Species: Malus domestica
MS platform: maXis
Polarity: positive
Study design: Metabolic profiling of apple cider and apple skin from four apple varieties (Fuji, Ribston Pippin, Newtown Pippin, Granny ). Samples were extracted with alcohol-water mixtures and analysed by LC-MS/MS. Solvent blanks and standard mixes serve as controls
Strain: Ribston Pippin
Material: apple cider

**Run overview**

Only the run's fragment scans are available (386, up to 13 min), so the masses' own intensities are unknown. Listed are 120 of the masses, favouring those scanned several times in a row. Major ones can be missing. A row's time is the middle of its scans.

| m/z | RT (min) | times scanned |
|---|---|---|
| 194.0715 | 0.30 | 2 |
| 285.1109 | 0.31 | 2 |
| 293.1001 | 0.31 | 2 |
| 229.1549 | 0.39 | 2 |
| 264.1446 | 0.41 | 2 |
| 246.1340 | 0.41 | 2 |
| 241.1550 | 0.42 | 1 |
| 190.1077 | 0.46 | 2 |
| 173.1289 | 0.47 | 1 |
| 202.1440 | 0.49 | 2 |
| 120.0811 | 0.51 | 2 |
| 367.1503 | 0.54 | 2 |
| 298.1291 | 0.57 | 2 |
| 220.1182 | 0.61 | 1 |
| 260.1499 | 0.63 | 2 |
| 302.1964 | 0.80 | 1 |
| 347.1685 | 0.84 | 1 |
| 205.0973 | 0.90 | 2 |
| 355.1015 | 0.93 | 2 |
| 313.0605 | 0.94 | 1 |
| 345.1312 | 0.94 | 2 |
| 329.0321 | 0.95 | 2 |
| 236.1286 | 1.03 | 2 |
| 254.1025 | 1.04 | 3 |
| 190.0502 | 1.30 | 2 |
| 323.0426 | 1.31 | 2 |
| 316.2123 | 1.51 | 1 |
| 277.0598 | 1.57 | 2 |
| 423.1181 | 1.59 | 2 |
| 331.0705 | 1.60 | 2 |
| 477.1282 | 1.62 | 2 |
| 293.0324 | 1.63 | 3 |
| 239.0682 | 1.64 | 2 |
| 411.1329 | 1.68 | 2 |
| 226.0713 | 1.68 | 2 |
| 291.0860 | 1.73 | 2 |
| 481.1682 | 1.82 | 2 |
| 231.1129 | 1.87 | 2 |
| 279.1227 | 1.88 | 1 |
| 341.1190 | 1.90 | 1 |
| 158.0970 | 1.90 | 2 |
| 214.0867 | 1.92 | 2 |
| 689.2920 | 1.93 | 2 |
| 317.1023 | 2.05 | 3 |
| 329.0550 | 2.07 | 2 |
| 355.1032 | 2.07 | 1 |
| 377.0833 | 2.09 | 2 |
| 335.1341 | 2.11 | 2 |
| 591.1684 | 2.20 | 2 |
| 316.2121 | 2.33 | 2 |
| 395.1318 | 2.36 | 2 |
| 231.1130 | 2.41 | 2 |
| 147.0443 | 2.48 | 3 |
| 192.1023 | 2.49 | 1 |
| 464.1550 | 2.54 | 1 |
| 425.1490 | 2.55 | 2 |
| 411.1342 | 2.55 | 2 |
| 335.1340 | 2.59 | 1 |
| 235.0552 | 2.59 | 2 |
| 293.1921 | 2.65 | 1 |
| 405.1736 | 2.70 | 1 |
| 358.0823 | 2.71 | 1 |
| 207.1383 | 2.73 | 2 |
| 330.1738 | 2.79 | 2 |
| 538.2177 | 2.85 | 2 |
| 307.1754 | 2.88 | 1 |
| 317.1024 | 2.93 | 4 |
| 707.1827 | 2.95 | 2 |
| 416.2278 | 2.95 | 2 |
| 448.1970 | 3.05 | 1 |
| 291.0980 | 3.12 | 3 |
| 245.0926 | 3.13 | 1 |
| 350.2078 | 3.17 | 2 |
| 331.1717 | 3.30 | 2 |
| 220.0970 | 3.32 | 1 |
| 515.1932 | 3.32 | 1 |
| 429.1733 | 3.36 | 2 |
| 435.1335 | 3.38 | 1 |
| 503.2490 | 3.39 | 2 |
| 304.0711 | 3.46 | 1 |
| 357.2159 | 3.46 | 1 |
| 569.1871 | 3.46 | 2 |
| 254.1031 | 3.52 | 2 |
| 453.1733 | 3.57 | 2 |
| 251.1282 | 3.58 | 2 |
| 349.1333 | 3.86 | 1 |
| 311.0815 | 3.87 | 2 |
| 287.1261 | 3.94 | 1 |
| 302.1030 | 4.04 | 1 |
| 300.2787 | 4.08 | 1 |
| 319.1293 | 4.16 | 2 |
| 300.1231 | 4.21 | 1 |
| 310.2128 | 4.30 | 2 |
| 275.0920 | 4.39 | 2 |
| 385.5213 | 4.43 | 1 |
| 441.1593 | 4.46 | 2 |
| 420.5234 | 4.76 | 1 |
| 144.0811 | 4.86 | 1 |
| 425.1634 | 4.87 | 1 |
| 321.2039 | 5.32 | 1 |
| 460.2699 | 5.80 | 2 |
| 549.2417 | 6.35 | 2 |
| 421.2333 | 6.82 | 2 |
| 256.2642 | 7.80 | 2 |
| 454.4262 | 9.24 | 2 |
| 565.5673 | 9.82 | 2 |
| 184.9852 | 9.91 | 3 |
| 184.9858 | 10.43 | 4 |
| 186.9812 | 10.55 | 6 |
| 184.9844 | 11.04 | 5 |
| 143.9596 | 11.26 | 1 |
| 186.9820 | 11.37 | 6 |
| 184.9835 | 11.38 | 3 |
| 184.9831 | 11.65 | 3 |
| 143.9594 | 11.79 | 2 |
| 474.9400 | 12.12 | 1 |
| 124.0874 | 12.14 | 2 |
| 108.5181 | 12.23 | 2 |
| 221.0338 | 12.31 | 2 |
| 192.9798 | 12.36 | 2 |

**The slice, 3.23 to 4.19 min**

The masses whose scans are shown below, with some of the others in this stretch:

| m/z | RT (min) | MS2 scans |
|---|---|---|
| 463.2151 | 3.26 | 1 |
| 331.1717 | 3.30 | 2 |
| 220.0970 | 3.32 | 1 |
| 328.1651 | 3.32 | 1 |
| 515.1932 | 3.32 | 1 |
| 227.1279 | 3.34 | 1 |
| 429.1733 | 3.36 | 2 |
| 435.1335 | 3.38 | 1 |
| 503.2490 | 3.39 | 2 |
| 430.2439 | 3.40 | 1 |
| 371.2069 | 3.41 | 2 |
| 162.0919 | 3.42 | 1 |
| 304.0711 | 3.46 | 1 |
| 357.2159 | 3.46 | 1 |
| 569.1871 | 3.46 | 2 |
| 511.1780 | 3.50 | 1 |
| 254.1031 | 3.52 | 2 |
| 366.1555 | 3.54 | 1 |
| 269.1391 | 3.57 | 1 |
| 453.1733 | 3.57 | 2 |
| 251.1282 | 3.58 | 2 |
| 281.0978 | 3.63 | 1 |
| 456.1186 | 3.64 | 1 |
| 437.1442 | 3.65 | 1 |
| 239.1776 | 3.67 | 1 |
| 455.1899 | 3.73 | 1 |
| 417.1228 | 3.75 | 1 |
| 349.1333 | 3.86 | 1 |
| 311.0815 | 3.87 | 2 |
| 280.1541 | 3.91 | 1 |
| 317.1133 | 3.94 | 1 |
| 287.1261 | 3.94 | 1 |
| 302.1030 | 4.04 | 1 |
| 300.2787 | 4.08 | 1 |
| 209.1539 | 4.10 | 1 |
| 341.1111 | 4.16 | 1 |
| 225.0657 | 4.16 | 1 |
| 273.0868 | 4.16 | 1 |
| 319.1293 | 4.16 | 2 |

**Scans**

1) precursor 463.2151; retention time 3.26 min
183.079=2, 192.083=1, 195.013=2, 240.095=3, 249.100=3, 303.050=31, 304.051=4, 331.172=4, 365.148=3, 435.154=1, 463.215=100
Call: The ion is C19H36NaO11+. A better scan would help confirm this.

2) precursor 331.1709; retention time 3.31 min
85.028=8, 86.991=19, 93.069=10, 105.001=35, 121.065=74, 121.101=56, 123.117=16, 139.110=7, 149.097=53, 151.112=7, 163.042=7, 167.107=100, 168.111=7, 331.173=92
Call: By mass alone: 167.107 C10H15O2+, 151.112 C10H15O+, 149.097 C10H13O+, 123.117 C9H15+, 121.101 C9H13+, 121.065 C8H9O+, 85.028 C4H5O2+. Formula: undetermined. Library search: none.

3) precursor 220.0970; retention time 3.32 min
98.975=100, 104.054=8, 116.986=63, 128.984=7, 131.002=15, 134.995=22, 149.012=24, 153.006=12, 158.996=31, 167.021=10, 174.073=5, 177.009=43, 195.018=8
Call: Likely calcium adduct ion: CaC6H18N3O3+. (p = 0.66)

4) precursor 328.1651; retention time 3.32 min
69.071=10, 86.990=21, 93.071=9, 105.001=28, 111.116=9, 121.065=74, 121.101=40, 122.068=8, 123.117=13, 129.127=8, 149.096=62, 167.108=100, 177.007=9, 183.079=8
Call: By mass alone: 167.108 C10H15O2+, 149.096 C10H13O+, 123.117 C9H15+, 121.101 C9H13+, 121.065 C8H9O+. Ranked ion formulas (unconfirmed): C18H22N3O3+, score 0.10. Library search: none.

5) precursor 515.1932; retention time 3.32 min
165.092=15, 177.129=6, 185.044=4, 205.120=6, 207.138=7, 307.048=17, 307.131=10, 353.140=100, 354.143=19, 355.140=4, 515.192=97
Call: Ion formula probably C22H36NaO10S+. (p = 0.64).
Peak formulas, by exact mass:
165.092 C10H13O2+
177.129 C12H17O+
185.044 C8H9O5+
205.120 C11H18NaO2+
207.138 C13H19O2+
307.048 C9H16NaO8S+
353.140 C16H26NaO5S+
355.140 C17H23O8+
515.192 C22H36NaO10S+ (precursor)

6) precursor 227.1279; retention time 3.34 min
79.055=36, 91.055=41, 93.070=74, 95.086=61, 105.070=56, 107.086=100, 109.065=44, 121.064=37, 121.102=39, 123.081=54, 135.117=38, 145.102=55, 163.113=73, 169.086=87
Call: C12H19O4+; most likely C12H18O4 as [M+H]+. No structure assigned. (p = 0.87).
Peak formulas, by exact mass:
79.055 C6H7+
91.055 C7H7+
93.070 C7H9+
95.086 C7H11+
105.070 C8H9+
107.086 C8H11+
109.065 C7H9O+
121.064 C8H9O+
121.102 C9H13+
123.081 C8H11O+
135.117 C10H15+
145.102 C11H13+
163.113 C11H15O+
169.086 C9H13O3+

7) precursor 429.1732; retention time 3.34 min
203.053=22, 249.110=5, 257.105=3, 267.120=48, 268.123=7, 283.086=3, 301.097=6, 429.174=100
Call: C18H30NaO10+; most likely C18H30O10 as [M+Na]+. No structure assigned. (p = 0.99).
Peak formulas, by exact mass:
203.053 C6H12NaO6+
249.110 C12H18NaO4+
267.120 C12H20NaO5+
429.174 C18H30NaO10+ (precursor)
Possible structures for C18H30O10 [M+Na]+ (probability):
0.11 CC(CC=CCC(C)C(CC(=O)O)OC1OC(CO)C(O)C(O)C1O)C(=O)O
0.89 not listed

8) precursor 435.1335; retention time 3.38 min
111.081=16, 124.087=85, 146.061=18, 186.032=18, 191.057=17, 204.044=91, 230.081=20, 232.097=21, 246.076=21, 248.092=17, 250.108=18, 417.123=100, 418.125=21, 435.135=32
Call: C19H23N4O6S+; most likely C19H22N4O6S as [M+H]+. No structure assigned. (p = 0.93).
Peak formulas, by exact mass:
111.081 C7H11O+
124.087 C6H10N3+
146.061 C9H8NO+
191.057 C8H7N4O2+
232.097 C13H14NO3+
248.092 C13H14NO4+
250.108 C13H16NO4+
417.123 C19H21N4O5S+
435.135 C19H23N4O6S+ (precursor)

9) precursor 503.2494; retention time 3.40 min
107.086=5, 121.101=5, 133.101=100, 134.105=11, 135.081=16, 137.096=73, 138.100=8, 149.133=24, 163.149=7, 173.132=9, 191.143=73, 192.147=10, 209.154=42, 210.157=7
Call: The ion is C24H39O11+. (p = 1.00).
Peak formulas, by exact mass:
107.086 C8H11+
121.101 C9H13+
133.101 C10H13+
135.081 C9H11O+
137.096 C9H13O+
149.133 C11H17+
163.149 C12H19+
173.132 C13H17+
191.143 C13H19O+
209.154 C13H21O2+

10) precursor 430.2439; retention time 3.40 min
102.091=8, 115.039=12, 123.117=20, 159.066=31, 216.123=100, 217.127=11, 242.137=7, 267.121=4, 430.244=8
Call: Likely COC(=O)CCC(=O)OCCN1C(C)(C)CC(OC(=O)CCC(=O)OC)CC1(C)C (C21H35NO8, [M+H]+). (p = 0.78).
Peak formulas, by exact mass:
102.091 C5H12NO+
115.039 C5H7O3+ (*C(=O)CCC(=O)OC)
123.117 C9H15+
159.066 C7H11O4+ (*CCOC(=O)CCC(=O)OC)
216.123 C10H18NO4+
430.244 C21H36NO8+ (precursor)
Possible structures for C21H35NO8 [M+H]+ (probability):
0.78 COC(=O)CCC(=O)OCCN1C(C)(C)CC(OC(=O)CCC(=O)OC)CC1(C)C
0.22 not listed

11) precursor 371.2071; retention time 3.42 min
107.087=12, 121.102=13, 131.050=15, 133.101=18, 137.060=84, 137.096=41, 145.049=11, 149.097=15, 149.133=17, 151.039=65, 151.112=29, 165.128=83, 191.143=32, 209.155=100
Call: C19H31O7+; most likely C19H30O7 as [M+H]+. No structure assigned. (p = 0.93).
Peak formulas, by exact mass:
107.087 C8H11+
121.102 C9H13+
131.050 C9H7O+
133.101 C10H13+
137.060 C8H9O2+
137.096 C9H13O+
145.049 C6H9O4+
149.097 C10H13O+
149.133 C11H17+
151.039 C8H7O3+
151.112 C10H15O+
165.128 C11H17O+
191.143 C13H19O+
209.155 C13H21O2+

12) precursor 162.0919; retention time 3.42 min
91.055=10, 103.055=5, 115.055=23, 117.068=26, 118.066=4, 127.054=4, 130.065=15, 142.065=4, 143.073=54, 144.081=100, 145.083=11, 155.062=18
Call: Likely Indole-3-ethanol, OCCc1c[nH]c2ccccc12 (C10H11NO, [M+H]+). (p = 0.77). Likely class: Indoles and derivatives.
Peak formulas, by exact mass:
91.055 C7H7+
103.055 C8H7+
115.055 C9H7+
118.066 C8H8N+
127.054 C10H7+
130.065 C9H8N+ indolylmethyl (quinolinium)
143.073 C10H9N+•
144.081 C10H10N+
Possible structures for C10H11NO [M+H]+ (probability):
0.77 Indole-3-ethanol, OCCc1c[nH]c2ccccc12
0.23 not listed

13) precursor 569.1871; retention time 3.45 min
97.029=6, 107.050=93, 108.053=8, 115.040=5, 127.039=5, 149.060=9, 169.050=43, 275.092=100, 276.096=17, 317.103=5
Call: C26H33O14+; most likely C26H32O14 as [M+H]+. No structure assigned. (p = 1.00).
Peak formulas, by exact mass:
97.029 C5H5O2+
107.050 C7H7O+
115.040 C5H7O3+
127.039 C6H7O3+
149.060 C9H9O2+
169.050 C8H9O4+
275.092 C15H15O5+
317.103 C17H17O6+

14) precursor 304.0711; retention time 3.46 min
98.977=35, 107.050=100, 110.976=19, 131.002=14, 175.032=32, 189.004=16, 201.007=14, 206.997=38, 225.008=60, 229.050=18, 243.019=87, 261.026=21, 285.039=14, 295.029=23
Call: Likely calcium adduct ion: CaC10H18NO7+. (p = 0.62)

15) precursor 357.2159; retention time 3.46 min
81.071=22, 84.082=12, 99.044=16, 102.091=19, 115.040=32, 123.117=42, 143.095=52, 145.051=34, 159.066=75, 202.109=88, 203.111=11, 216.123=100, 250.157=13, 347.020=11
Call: Likely magnesium adduct ion: MgC17H34N2O2Cl+. (p = 0.51)

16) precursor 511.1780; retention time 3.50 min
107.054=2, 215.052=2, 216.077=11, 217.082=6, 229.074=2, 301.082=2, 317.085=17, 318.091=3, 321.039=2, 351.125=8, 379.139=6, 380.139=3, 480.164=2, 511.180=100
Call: C22H32NaO12+; most likely C22H32O12 as [M+Na]+. No structure assigned. (p = 0.97).
Peak formulas, by exact mass:
215.052 C7H12NaO6+
216.077 C11H13NaO3+•
317.085 C11H18NaO9+
351.125 C21H19O5+
511.180 C22H32NaO12+ (precursor)

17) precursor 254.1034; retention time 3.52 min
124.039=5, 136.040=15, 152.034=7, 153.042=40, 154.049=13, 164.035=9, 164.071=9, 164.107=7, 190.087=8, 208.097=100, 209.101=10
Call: C12H16NO5+; most likely C12H15NO5 as [M+H]+. No structure assigned. (p = 1.00).
Peak formulas, by exact mass:
124.039 C6H6NO2+
136.040 C7H6NO2+
152.034 C7H6NO3+
153.042 C7H7NO3+•
154.049 C7H8NO3+
164.035 C8H6NO3+
164.071 C9H10NO2+
164.107 C10H14NO+
190.087 C11H12NO2+
208.097 C11H14NO3+

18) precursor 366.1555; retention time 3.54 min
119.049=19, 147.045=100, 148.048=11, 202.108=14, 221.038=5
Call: C18H24NO7+; most likely C18H23NO7 as [M+H]+. No structure assigned. (p = 0.97).
Peak formulas, by exact mass:
119.049 C8H7O+
147.045 C9H7O2+
202.108 C9H16NO4+
Possible structures for C18H23NO7 [M+H]+ (probability):
0.13 CC(C)(COC(=O)C=Cc1ccc(O)cc1)C(O)C(=O)NCCC(=O)O (in silico)
0.87 not listed

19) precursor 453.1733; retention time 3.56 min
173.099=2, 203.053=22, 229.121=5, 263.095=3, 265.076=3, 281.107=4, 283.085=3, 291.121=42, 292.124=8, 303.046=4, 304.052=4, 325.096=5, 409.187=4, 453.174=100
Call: C20H30NaO10+; most likely C20H30O10 as [M+Na]+. No structure assigned. (p = 0.97).
Peak formulas, by exact mass:
203.053 C6H12NaO6+
229.121 C13H18NaO2+
291.121 C14H20NaO5+
453.174 C20H30NaO10+ (precursor)

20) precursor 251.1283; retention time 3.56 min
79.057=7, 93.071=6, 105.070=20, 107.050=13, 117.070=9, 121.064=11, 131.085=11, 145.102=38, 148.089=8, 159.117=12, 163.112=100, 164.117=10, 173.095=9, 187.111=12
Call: C14H19O4+; most likely C14H18O4 as [M+H]+. No structure assigned. (p = 0.74).
Peak formulas, by exact mass:
105.070 C8H9+
107.050 C7H7O+
117.070 C9H9+
121.064 C8H9O+
131.085 C10H11+
145.102 C11H13+
159.117 C12H15+
163.112 C11H15O+
187.111 C13H15O+

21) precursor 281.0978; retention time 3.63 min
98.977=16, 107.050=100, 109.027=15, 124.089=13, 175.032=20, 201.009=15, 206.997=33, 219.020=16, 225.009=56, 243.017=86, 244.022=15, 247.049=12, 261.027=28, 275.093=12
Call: By mass alone: 107.050 C7H7O+. Formula: undetermined. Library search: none.

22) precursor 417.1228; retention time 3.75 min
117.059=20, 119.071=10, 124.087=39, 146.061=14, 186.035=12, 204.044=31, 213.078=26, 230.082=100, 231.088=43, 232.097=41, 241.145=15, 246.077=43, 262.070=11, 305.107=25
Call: C19H21N4O5S+; most likely C19H20N4O5S as [M+H]+. No structure assigned. (p = 0.74).
Peak formulas, by exact mass:
119.071 C5H11O3+
124.087 C6H10N3+
146.061 C9H8NO+
204.044 C6H10N3O3S+
213.078 C11H9N4O+
231.088 C11H11N4O2+
232.097 C13H14NO3+
246.077 C13H12NO4+
262.070 C17H12NS+
305.107 C14H17N4O2S+

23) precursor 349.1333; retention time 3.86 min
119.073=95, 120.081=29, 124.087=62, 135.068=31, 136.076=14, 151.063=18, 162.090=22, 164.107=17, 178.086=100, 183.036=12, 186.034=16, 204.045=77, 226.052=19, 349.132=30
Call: [M+H]+ of C16H20N4O3S; a weak lead is Cc1cc(C)nc(NS(=O)(=O)c2ccc(NC(=O)C(C)C)cc2)n1 or something close to it. (p = 0.51).
Peak formulas, by exact mass:
119.073 C8H9N+•
120.081 C8H10N+
124.087 C6H10N3+
135.068 C8H9NO+•
136.076 C8H10NO+
151.063 C8H9NO2+•
162.090 C8H10N4+•
164.107 C10H14NO+
178.086 C10H12NO2+
183.036 C8H9NO2S+•
226.052 C8H10N4O2S+•
349.132 C16H21N4O3S+ (precursor)

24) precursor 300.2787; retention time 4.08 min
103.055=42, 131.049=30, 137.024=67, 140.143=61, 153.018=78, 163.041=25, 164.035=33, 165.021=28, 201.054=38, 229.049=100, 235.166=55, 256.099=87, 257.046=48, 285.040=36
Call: Formula: undetermined. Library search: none.

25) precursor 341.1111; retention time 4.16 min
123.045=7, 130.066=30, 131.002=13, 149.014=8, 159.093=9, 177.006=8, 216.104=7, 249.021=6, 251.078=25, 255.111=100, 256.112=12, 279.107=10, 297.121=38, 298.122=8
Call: C16H18N2NaO5+; most likely C16H18N2O5 as [M+Na]+. No structure assigned. (p = 0.89).
Peak formulas, by exact mass:
123.045 C7H7O2+
130.066 C9H8N+
159.093 C10H11N2+
251.078 C10H14NNaO5+•
255.111 C13H16N2NaO2+
297.121 C15H18N2NaO3+
Possible structures for C16H18N2O5 [M+Na]+ (probability):
0.22 CCOC(=O)C(Cc1c[nH]c2ccccc12)NC(=O)CC(=O)O (in silico)
0.78 not listed

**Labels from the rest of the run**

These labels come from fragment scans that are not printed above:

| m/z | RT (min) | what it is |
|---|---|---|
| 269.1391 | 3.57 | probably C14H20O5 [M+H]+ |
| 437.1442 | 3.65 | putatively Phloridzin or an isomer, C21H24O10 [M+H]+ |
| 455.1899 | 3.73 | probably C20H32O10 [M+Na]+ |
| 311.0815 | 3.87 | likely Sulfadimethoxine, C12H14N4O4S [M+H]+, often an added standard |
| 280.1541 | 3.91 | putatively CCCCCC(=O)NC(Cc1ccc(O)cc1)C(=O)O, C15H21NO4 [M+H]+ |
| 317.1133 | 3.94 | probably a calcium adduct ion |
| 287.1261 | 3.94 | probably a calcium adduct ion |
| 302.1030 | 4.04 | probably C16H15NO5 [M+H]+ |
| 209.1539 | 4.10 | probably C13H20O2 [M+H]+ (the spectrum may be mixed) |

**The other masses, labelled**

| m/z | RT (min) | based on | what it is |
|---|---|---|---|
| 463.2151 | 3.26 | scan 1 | probably C19H36NaO11+ |
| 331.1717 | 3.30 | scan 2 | not assigned |
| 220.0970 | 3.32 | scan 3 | probably a calcium adduct ion |
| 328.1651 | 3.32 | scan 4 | not assigned |
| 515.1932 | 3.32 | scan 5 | tentatively C22H36NaO10S+ |
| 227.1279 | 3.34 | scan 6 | probably C12H18O4 [M+H]+ |
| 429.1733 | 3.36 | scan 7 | probably C18H30O10 [M+Na]+ |
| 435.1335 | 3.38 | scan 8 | probably C19H22N4O6S [M+H]+ |
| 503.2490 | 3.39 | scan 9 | C24H39O11+ |
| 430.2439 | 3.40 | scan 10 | likely COC(=O)CCC(=O)OCCN1C(C)(C)CC(OC(=O)CCC(=O)OC)CC1(C)C, C21H35NO8 [M+H]+, usually a lab contaminant |
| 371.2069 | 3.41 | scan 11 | probably C19H30O7 [M+H]+ |
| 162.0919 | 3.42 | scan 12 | likely Indole-3-ethanol, C10H11NO [M+H]+ |
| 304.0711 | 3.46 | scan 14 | probably a calcium adduct ion |
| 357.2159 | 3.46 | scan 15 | probably a magnesium adduct ion |
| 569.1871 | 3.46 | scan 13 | probably C26H32O14 [M+H]+ |
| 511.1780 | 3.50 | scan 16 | probably C22H32O12 [M+Na]+ |
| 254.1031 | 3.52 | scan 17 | probably C12H15NO5 [M+H]+ |
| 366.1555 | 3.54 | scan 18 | probably C18H23NO7 [M+H]+ |
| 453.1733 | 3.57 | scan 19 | probably C20H30O10 [M+Na]+ |
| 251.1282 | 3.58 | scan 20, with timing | probably [M+H-H2O]+ of the molecule that gives 269.1391 (C14H20O5) |
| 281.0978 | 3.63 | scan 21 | not assigned |
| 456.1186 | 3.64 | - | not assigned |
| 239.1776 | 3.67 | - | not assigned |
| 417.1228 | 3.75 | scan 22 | probably C19H20N4O5S [M+H]+ |
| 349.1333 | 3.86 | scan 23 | tentatively Cc1cc(C)nc(NS(=O)(=O)c2ccc(NC(=O)C(C)C)cc2)n1 or an isomer, C16H20N4O3S [M+H]+ |
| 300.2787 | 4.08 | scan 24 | not assigned |
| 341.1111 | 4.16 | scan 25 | probably C16H18N2O5 [M+Na]+ |
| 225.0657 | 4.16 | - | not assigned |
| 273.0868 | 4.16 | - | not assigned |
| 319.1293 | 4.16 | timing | probably [M+H]+ of the molecule that gives 341.1111 (C16H18N2O5) |

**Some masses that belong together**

- At 3.57 min, 2 masses probably come from one molecule, C14H20O5: 269.1391 [M+H]+ and 251.1282 [M+H-H2O]+.
- At 4.16 min, 2 masses probably come from one molecule, C16H18N2O5: 341.1111 [M+Na]+ and 319.1293 [M+H]+.